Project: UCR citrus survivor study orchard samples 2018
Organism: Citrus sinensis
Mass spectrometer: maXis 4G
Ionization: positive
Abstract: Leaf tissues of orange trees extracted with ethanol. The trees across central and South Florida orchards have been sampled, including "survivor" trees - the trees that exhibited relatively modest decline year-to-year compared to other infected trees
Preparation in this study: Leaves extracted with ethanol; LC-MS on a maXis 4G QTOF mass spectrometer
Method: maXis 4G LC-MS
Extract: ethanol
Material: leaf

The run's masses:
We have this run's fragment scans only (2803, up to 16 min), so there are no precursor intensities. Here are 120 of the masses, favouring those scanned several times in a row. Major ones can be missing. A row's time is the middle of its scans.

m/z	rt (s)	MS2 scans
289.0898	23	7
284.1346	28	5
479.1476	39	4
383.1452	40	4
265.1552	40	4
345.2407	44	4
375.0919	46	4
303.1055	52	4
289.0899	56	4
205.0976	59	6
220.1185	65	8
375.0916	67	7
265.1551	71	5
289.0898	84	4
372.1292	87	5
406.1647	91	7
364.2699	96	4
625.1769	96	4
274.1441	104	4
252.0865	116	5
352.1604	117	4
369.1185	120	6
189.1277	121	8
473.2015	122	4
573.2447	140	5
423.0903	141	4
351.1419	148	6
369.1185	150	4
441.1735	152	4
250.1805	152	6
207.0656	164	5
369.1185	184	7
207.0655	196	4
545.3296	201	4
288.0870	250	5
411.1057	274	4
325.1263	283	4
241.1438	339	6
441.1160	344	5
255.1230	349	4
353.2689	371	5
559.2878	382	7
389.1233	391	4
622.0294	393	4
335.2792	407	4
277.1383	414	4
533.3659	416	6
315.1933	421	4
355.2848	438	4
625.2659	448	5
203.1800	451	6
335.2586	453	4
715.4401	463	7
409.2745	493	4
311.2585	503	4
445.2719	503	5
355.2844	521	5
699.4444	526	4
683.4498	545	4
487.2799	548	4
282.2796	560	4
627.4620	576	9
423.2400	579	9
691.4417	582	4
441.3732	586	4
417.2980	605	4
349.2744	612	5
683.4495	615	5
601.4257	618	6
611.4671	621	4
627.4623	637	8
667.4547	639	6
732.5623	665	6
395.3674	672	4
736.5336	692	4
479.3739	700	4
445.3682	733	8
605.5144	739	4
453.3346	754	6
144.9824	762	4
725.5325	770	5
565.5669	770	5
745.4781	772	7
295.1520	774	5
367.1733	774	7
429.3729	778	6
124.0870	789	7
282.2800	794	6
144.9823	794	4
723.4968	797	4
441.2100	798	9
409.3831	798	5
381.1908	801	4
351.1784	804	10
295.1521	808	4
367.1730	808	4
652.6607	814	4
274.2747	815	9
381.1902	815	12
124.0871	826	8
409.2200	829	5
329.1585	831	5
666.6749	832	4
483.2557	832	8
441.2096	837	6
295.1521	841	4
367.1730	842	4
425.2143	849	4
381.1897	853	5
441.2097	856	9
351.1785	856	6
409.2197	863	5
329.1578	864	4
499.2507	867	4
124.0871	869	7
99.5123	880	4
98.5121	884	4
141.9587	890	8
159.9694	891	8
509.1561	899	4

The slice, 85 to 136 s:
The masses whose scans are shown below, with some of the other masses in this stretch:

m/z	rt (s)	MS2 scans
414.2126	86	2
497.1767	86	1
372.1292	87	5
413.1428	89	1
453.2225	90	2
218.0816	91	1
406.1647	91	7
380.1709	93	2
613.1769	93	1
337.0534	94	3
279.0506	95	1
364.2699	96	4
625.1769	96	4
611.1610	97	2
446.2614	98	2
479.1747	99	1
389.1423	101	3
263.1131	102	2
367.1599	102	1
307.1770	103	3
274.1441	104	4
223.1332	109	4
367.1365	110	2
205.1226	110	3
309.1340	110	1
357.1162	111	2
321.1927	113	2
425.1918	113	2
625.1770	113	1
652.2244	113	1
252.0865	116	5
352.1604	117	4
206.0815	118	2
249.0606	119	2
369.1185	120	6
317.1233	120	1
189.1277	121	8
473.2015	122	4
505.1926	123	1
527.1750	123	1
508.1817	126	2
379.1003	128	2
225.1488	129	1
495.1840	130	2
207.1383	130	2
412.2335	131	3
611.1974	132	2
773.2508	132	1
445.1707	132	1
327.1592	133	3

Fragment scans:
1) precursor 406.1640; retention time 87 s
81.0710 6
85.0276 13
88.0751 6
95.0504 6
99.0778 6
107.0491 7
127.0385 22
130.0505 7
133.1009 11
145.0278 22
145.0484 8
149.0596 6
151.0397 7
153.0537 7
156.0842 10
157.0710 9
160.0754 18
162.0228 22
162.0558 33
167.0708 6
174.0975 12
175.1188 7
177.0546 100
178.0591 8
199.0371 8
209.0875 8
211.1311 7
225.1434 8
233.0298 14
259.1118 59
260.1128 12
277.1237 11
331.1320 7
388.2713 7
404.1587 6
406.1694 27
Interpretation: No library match. Formula: undetermined. Small ions: 167.0708 C9H11O3+, 133.1009 C10H13+, 130.0505 C5H8NO3+, 107.0491 C7H7O+, 88.0751 C4H10NO+.

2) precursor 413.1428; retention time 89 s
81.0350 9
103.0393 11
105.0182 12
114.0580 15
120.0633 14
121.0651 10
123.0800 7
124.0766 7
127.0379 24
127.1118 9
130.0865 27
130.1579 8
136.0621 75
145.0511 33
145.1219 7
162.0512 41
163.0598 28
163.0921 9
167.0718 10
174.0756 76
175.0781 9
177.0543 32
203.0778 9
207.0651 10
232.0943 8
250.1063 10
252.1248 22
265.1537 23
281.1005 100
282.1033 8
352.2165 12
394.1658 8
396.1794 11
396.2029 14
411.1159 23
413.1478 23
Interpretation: [M+H]+ of C15H20N6O8; best candidate, uncertain: N6-Threonylcarbamoyladenosine, CC(O)C(NC(=O)Nc1ncnc2c1ncn2C1OC(CO)C(O)C1O)C(=O)O.
Structure candidates for C15H20N6O8 [M+H]+, most likely first: N6-Threonylcarbamoyladenosine, CC(O)C(NC(=O)Nc1ncnc2c1ncn2C1OC(CO)C(O)C1O)C(=O)O, p=60% | CC(O)C(NC(=O)Nc1ncnc2c1ncn2C1(CO)OCC(O)C1O)C(=O)O, p=4% | none of these, p=36%
Fragment ions: 103.0393: C4H7O3+ | 105.0182: C3H5O4+ | 121.0651: C8H9O+ | 123.0800: C8H11O+ | 124.0766: C7H10NO+ | 127.0379: C4H5N3O2+• | 127.1118: C8H15O+ | 130.0865: C6H12NO2+ | 136.0621: C5H6N5+ | 145.0511: C7H5N4+ | 145.1219: C8H17O2+ | 162.0512: C4H8N3O4+ | 163.0598: C6H11O5+ | 174.0756: C7H12NO4+ | 177.0543: C10H9O3+ | 203.0778: C6H11N4O4+ | 207.0651: C11H11O4+ | 250.1063: C11H14N4O3+• | 252.1248: C14H14N5+ | 265.1537: C12H19N5O2+• | 281.1005: C10H13N6O4+

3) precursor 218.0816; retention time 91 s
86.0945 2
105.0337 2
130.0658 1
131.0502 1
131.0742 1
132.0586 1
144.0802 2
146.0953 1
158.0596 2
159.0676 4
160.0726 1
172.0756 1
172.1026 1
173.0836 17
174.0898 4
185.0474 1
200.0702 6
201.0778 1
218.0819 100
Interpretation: [M+H]+ of C12H11NO3; best candidate, uncertain: 2-(1-methyl-4-oxoquinolin-2-yl)acetic acid, Cn1c(CC(=O)O)cc(=O)c2ccccc21. Class: Quinolines and derivatives.
Structure candidates for C12H11NO3 [M+H]+, most likely first: 2-(1-methyl-4-oxoquinolin-2-yl)acetic acid, Cn1c(CC(=O)O)cc(=O)c2ccccc21, p=56% | 2-(1-methyl-2-oxoquinolin-4-yl)acetic acid, Cn1c(=O)cc(CC(=O)O)c2ccccc21, p=6% | none of these, p=38%
Fragment ions: 105.0337: C7H5O+ | 130.0658: C9H8N+ | 131.0502: C9H7O+ | 144.0802: C10H10N+ | 158.0596: C10H8NO+ | 159.0676: C10H9NO+• | 172.0756: C11H10NO+ | 173.0836: C11H11NO+• | 200.0702: C12H10NO2+ | 218.0819: precursor

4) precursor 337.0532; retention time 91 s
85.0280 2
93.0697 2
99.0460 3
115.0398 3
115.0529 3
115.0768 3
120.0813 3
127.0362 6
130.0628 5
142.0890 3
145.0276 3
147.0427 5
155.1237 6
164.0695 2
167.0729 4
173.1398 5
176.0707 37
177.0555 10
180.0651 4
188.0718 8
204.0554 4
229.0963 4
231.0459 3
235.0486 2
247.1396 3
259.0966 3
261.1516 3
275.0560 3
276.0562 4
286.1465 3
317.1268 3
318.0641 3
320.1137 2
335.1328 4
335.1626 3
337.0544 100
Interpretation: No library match. Formula: undetermined. Small ions: 120.0813 C8H10N+, 115.0398 C5H7O3+, 93.0697 C7H9+, 85.0280 C4H5O2+.

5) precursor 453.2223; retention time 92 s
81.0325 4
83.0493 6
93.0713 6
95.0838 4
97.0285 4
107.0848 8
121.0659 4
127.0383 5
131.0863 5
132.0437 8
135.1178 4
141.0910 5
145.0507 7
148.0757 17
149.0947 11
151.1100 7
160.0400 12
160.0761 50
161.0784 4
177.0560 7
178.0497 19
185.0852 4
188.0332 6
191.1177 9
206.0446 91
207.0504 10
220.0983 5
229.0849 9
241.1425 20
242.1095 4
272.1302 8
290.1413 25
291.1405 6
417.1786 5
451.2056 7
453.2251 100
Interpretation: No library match. Formula: undetermined. Small ions: 141.0910 C8H13O2+, 131.0863 C10H11+, 83.0493 C5H7O+.

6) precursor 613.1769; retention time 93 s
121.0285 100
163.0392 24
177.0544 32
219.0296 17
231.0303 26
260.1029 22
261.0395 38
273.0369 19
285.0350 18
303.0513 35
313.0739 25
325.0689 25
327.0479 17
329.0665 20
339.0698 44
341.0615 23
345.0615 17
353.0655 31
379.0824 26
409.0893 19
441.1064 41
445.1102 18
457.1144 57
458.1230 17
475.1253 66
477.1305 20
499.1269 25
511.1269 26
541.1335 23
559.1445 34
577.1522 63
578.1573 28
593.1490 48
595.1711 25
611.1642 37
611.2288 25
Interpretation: The ion is C27H33O16+. A better scan would help confirm this.

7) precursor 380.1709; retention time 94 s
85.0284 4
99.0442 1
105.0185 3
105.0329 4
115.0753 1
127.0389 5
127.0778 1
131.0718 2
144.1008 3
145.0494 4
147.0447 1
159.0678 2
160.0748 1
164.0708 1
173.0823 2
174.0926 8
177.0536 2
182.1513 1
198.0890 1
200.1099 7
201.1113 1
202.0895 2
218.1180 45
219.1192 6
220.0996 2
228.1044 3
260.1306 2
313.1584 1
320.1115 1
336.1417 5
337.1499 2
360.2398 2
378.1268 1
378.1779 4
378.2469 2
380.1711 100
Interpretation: Likely formula C19H25NO7 ([M+H]+, ion C19H26NO7+). A better scan would help confirm this.
Fragment ions: 85.0284: C4H5O2+ | 105.0185: C3H5O4+ | 105.0329: C7H5O+ | 127.0389: C6H7O3+ | 145.0494: C6H9O4+ | 218.1180: C13H16NO2+ | 380.1711: precursor

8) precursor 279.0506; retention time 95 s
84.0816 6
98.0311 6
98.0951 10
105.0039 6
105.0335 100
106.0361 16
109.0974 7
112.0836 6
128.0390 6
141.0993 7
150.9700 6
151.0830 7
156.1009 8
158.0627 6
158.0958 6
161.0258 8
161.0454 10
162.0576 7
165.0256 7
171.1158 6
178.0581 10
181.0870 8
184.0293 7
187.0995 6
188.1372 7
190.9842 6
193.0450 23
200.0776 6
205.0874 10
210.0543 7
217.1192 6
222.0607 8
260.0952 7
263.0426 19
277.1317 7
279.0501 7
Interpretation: Ion formula probably C13H11O7+.
Fragment ions: 105.0335: C7H5O+ | 279.0501: precursor

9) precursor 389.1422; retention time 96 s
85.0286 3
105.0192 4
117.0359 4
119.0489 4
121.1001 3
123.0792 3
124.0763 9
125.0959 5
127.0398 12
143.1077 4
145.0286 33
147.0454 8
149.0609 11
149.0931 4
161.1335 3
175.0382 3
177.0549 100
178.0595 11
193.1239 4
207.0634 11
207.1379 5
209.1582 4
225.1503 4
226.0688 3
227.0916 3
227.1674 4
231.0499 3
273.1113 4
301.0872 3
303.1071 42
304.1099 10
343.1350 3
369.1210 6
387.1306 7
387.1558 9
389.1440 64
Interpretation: Ion formula probably C15H26NaO10+.
Fragment ions: 105.0192: C3H5O4+ | 125.0959: C8H13O+ | 127.0398: C6H7O3+ | 145.0286: C9H5O2+ | 149.0931: C8H14NaO+ | 177.0549: C10H9O3+ | 207.0634: C9H12NaO4+ | 207.1379: C13H19O2+ | 303.1071: C13H19O8+ | 389.1440: precursor

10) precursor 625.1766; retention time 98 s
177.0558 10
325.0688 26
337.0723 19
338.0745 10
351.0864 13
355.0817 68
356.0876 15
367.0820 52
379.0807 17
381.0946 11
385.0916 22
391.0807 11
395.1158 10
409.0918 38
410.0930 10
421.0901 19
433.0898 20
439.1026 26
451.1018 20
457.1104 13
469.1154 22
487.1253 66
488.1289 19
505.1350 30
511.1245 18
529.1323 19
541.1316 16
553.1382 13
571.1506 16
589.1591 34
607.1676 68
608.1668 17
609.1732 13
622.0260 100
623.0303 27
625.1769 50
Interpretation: The ion is C28H33O16+.

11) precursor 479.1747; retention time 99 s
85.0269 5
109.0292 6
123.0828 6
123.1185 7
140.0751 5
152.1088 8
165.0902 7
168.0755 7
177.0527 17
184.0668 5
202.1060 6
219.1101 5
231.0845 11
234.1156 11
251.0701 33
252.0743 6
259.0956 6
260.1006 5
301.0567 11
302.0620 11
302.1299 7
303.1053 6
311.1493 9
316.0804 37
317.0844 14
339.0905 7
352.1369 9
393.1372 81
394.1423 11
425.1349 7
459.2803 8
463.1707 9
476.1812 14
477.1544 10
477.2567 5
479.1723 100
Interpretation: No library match. Formula: undetermined. Small ions: 109.0292 C6H5O2+.

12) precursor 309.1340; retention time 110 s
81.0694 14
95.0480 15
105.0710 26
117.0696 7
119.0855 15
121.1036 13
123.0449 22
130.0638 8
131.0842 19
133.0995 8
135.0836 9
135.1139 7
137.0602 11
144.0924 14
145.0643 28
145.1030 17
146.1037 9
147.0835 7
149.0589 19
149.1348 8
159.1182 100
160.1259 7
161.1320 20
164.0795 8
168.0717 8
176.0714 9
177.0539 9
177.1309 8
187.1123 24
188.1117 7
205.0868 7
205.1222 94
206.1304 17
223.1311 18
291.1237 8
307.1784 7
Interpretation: Ion formula probably C16H21O6+. A better scan would help confirm this.
Fragment ions: 81.0694: C6H9+ | 105.0710: C8H9+ | 117.0696: C9H9+ | 119.0855: C9H11+ | 123.0449: C7H7O2+ | 137.0602: C8H9O2+ | 145.0643: C10H9O+ | 161.1320: C12H17+ | 177.0539: C10H9O3+ | 187.1123: C13H15O+ | 205.0868: C12H13O3+ | 205.1222: C13H17O2+ | 206.1304: C13H18O2+• | 291.1237: C16H19O5+

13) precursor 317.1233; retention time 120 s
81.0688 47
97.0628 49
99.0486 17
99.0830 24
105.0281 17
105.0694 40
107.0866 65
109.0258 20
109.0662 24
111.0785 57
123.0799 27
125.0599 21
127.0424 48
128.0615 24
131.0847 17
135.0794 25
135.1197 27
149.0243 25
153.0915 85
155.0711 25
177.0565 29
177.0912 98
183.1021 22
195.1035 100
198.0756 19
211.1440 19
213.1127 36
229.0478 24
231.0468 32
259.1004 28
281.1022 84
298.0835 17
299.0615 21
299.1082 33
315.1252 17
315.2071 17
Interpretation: Ion formula probably C14H21O8+.

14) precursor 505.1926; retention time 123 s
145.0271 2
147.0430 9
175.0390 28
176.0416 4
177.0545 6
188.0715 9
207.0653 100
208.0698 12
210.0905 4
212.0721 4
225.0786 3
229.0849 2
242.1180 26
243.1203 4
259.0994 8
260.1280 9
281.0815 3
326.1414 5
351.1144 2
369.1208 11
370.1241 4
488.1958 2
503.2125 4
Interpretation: [M+H]+ of C22H32O13; a weak lead is COc1cc(C=CC(=O)OCC2OC(OCC(O)C(C)(O)CO)C(O)C(O)C2O)cc(OC)c1O or something close to it. Class: Fatty Acyls.
Structure candidates for C22H32O13 [M+H]+, most likely first: COc1cc(C=CC(=O)OCC2OC(OCC(O)C(C)(O)CO)C(O)C(O)C2O)cc(OC)c1O, p=26% | COc1cc(C=CC(=O)OCC2OC(OCC(C)(O)C(O)CO)C(O)C(O)C2O)cc(OC)c1O, p=9% | none of these, p=65%
Fragment ions: 175.0390: C10H7O3+ | 177.0545: C10H9O3+ | 207.0653: C11H11O4+

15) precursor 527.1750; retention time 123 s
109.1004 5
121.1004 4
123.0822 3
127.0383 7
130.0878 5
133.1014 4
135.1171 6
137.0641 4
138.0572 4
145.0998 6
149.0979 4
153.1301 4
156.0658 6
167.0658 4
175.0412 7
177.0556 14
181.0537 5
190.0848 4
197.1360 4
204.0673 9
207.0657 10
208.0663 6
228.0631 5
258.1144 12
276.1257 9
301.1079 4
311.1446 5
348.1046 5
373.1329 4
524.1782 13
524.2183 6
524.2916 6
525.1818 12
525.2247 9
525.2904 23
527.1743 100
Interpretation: Appears at about the same time as scan 14, and together they fit one molecule, C22H32O13, as [M+H]+ there and [M+Na]+ here. So this ion is probably C22H32NaO13+.

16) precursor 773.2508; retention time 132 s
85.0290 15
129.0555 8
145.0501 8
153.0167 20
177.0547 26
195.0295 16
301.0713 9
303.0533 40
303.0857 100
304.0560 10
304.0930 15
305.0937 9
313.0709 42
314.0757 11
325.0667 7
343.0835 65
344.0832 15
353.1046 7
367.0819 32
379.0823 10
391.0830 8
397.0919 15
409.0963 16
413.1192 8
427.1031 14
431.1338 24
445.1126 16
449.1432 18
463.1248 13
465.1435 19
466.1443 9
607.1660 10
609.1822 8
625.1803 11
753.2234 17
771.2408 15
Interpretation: Ion formula probably C34H45O20+. Another ion of the same compound would help confirm this.
Fragment ions: 85.0290: C4H5O2+ | 129.0555: C6H9O3+ | 145.0501: C6H9O4+ | 177.0547: C10H9O3+ | 195.0295: C9H7O5+ | 301.0713: C16H13O6+ | 303.0857: C16H15O6+ | 313.0709: C17H13O6+ | 367.0819: C20H15O7+ | 379.0823: C21H15O7+ | 391.0830: C22H15O7+ | 397.0919: C21H17O8+ | 413.1192: C29H17O3+ | 427.1031: C22H19O9+ | 431.1338: C22H23O9+ | 445.1126: C22H21O10+ | 449.1432: C22H25O10+ | 463.1248: C22H23O11+ | 607.1660: C28H31O15+ | 609.1822: C28H33O15+

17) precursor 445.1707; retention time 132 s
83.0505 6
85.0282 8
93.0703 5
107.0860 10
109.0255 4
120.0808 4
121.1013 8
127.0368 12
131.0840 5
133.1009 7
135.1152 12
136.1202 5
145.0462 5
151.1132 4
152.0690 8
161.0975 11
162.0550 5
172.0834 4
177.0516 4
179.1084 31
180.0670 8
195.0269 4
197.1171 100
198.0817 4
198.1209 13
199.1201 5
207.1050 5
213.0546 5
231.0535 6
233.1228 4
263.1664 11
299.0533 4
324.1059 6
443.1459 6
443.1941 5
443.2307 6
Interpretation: Likely formula C20H28O11 ([M+H]+, ion C20H29O11+).
Fragment ions: 85.0282: C4H5O2+ | 93.0703: C7H9+ | 107.0860: C8H11+ | 121.1013: C9H13+ | 133.1009: C10H13+ | 197.1171: C11H17O3+ | 213.0546: C13H9O3+

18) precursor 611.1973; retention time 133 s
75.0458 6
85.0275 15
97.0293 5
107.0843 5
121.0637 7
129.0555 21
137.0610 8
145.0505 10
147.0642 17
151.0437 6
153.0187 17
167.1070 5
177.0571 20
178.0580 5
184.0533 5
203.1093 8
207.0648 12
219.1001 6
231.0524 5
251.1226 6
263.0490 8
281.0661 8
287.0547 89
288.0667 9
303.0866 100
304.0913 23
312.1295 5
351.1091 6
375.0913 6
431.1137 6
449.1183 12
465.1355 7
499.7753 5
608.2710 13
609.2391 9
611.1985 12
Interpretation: [M+H]+ of C28H34O15; probably Hesperidin, COc1ccc(C2CC(=O)c3c(O)cc(OC4OC(COC5OC(C)C(O)C(O)C5O)C(O)C(O)C4O)cc3O2)cc1O or a near isomer. Class: Flavonoids.
Structure candidates for C28H34O15 [M+H]+, most likely first: Hesperidin, COc1ccc(C2CC(=O)c3c(O)cc(OC4OC(COC5OC(C)C(O)C(O)C5O)C(O)C(O)C4O)cc3O2)cc1O, p=35% | Neohesperidin, COc1ccc(C2CC(=O)c3c(O)cc(OC4OC(CO)C(O)C(O)C4OC4OC(C)C(O)C(O)C4O)cc3O2)cc1O, p=5% | COc1cc(O)cc(C2CC(=O)c3c(O)cc(OC4OC(CO)C(O)C(O)C4OC4OC(C)C(O)C(O)C4O)cc3O2)c1, p=4% | none of these, p=56%
Fragment ions: 97.0293: C5H5O2+ | 129.0555: C6H9O3+ | 145.0505: C6H9O4+ | 153.0187: C7H5O4+ | 167.1070: C10H15O2+ | 207.0648: C11H11O4+ | 281.0661: C13H13O7+ | 287.0547: C15H11O6+ | 303.0866: C16H15O6+ | 351.1091: C17H19O8+ | 375.0913: C15H19O11+ | 431.1137: C25H19O7+ | 611.1985: precursor

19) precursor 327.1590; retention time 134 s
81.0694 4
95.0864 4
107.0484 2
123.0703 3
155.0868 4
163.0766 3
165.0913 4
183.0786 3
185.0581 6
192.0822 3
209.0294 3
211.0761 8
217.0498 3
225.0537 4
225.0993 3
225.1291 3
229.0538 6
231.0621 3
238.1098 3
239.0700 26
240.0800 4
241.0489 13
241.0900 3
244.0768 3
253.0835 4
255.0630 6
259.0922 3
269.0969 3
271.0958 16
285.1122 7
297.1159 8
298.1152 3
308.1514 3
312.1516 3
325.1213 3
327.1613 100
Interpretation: Likely formula C20H22O4 ([M+H]+, ion C20H23O4+).
Structure candidates for C20H22O4 [M+H]+, most likely first: COc1cc(C=Cc2cc(O)c(CC=C(C)C)c(O)c2)ccc1O, p=14% | COc1ccc(C=Cc2cc(O)c(CC=C(C)C)c(O)c2)cc1O, p=10% | COc1c(O)cc(C=Cc2cc(O)cc(O)c2)cc1CC=C(C)C, p=8% | none of these, p=68%
Fragment ions: 81.0694: C6H9+ | 95.0864: C7H11+ | 107.0484: C7H7O+ | 165.0913: C10H13O2+ | 211.0761: C14H11O2+ | 217.0498: C12H9O4+ | 239.0700: C15H11O3+ | 241.0489: C14H9O4+ | 271.0958: C16H15O4+ | 285.1122: C17H17O4+ | 327.1613: precursor

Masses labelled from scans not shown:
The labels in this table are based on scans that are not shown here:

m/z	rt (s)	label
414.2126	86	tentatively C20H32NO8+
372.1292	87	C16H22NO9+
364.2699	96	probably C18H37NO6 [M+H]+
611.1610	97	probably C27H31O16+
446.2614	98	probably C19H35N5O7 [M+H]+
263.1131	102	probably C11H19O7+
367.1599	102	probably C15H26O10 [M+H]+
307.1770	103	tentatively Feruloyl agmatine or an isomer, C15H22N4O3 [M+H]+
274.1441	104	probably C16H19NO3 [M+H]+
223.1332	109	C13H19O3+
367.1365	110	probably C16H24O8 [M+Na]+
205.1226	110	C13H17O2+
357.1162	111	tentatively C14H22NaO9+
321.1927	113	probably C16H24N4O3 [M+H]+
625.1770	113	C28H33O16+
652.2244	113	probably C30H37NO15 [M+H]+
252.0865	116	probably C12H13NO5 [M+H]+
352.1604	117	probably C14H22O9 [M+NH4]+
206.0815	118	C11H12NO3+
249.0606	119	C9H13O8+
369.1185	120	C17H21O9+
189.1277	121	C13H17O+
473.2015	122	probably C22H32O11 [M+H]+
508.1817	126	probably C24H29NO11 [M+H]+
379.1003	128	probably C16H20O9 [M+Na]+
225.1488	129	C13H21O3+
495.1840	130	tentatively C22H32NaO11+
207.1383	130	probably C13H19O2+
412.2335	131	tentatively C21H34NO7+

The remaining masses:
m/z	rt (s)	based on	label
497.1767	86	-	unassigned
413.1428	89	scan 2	tentatively N6-Threonylcarbamoyladenosine, C15H20N6O8 [M+H]+
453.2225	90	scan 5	unassigned
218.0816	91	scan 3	tentatively 2-(1-methyl-4-oxoquinolin-2-yl)acetic acid, C12H11NO3 [M+H]+
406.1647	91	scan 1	unassigned
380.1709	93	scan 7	probably C19H25NO7 [M+H]+
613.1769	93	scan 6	probably C27H33O16+
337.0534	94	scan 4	unassigned
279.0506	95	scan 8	tentatively C13H11O7+
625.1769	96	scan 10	probably C28H33O16+
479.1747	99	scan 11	unassigned
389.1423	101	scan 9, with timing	probably [M+Na]+ of the molecule that gives 367.1599 (C15H26O10)
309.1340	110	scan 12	tentatively C16H21O6+
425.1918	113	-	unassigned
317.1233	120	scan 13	tentatively C14H21O8+
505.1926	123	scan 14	tentatively COc1cc(C=CC(=O)OCC2OC(OCC(O)C(C)(O)CO)C(O)C(O)C2O)cc(OC)c1O or an isomer, C22H32O13 [M+H]+
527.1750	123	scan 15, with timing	probably [M+Na]+ of the molecule that gives 505.1926 (C22H32O13)
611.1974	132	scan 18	likely Hesperidin or an isomer, C28H34O15 [M+H]+
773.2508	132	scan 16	tentatively C34H45O20+
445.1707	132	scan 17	probably C20H28O11 [M+H]+
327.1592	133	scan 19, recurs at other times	probably C20H22O4 [M+H]+ (perhaps background, or a peak's tail)

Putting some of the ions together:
- At 102 s, 2 masses probably come from one molecule, C15H26O10: 367.1599 [M+H]+ and 389.1423 [M+Na]+.
- At 123 s, 2 masses probably come from one molecule, tentatively COc1cc(C=CC(=O)OCC2OC(OCC(O)C(C)(O)CO)C(O)C(O)C2O)cc(OC)c1O or an isomer (C22H32O13): 505.1926 [M+H]+ and 527.1750 [M+Na]+.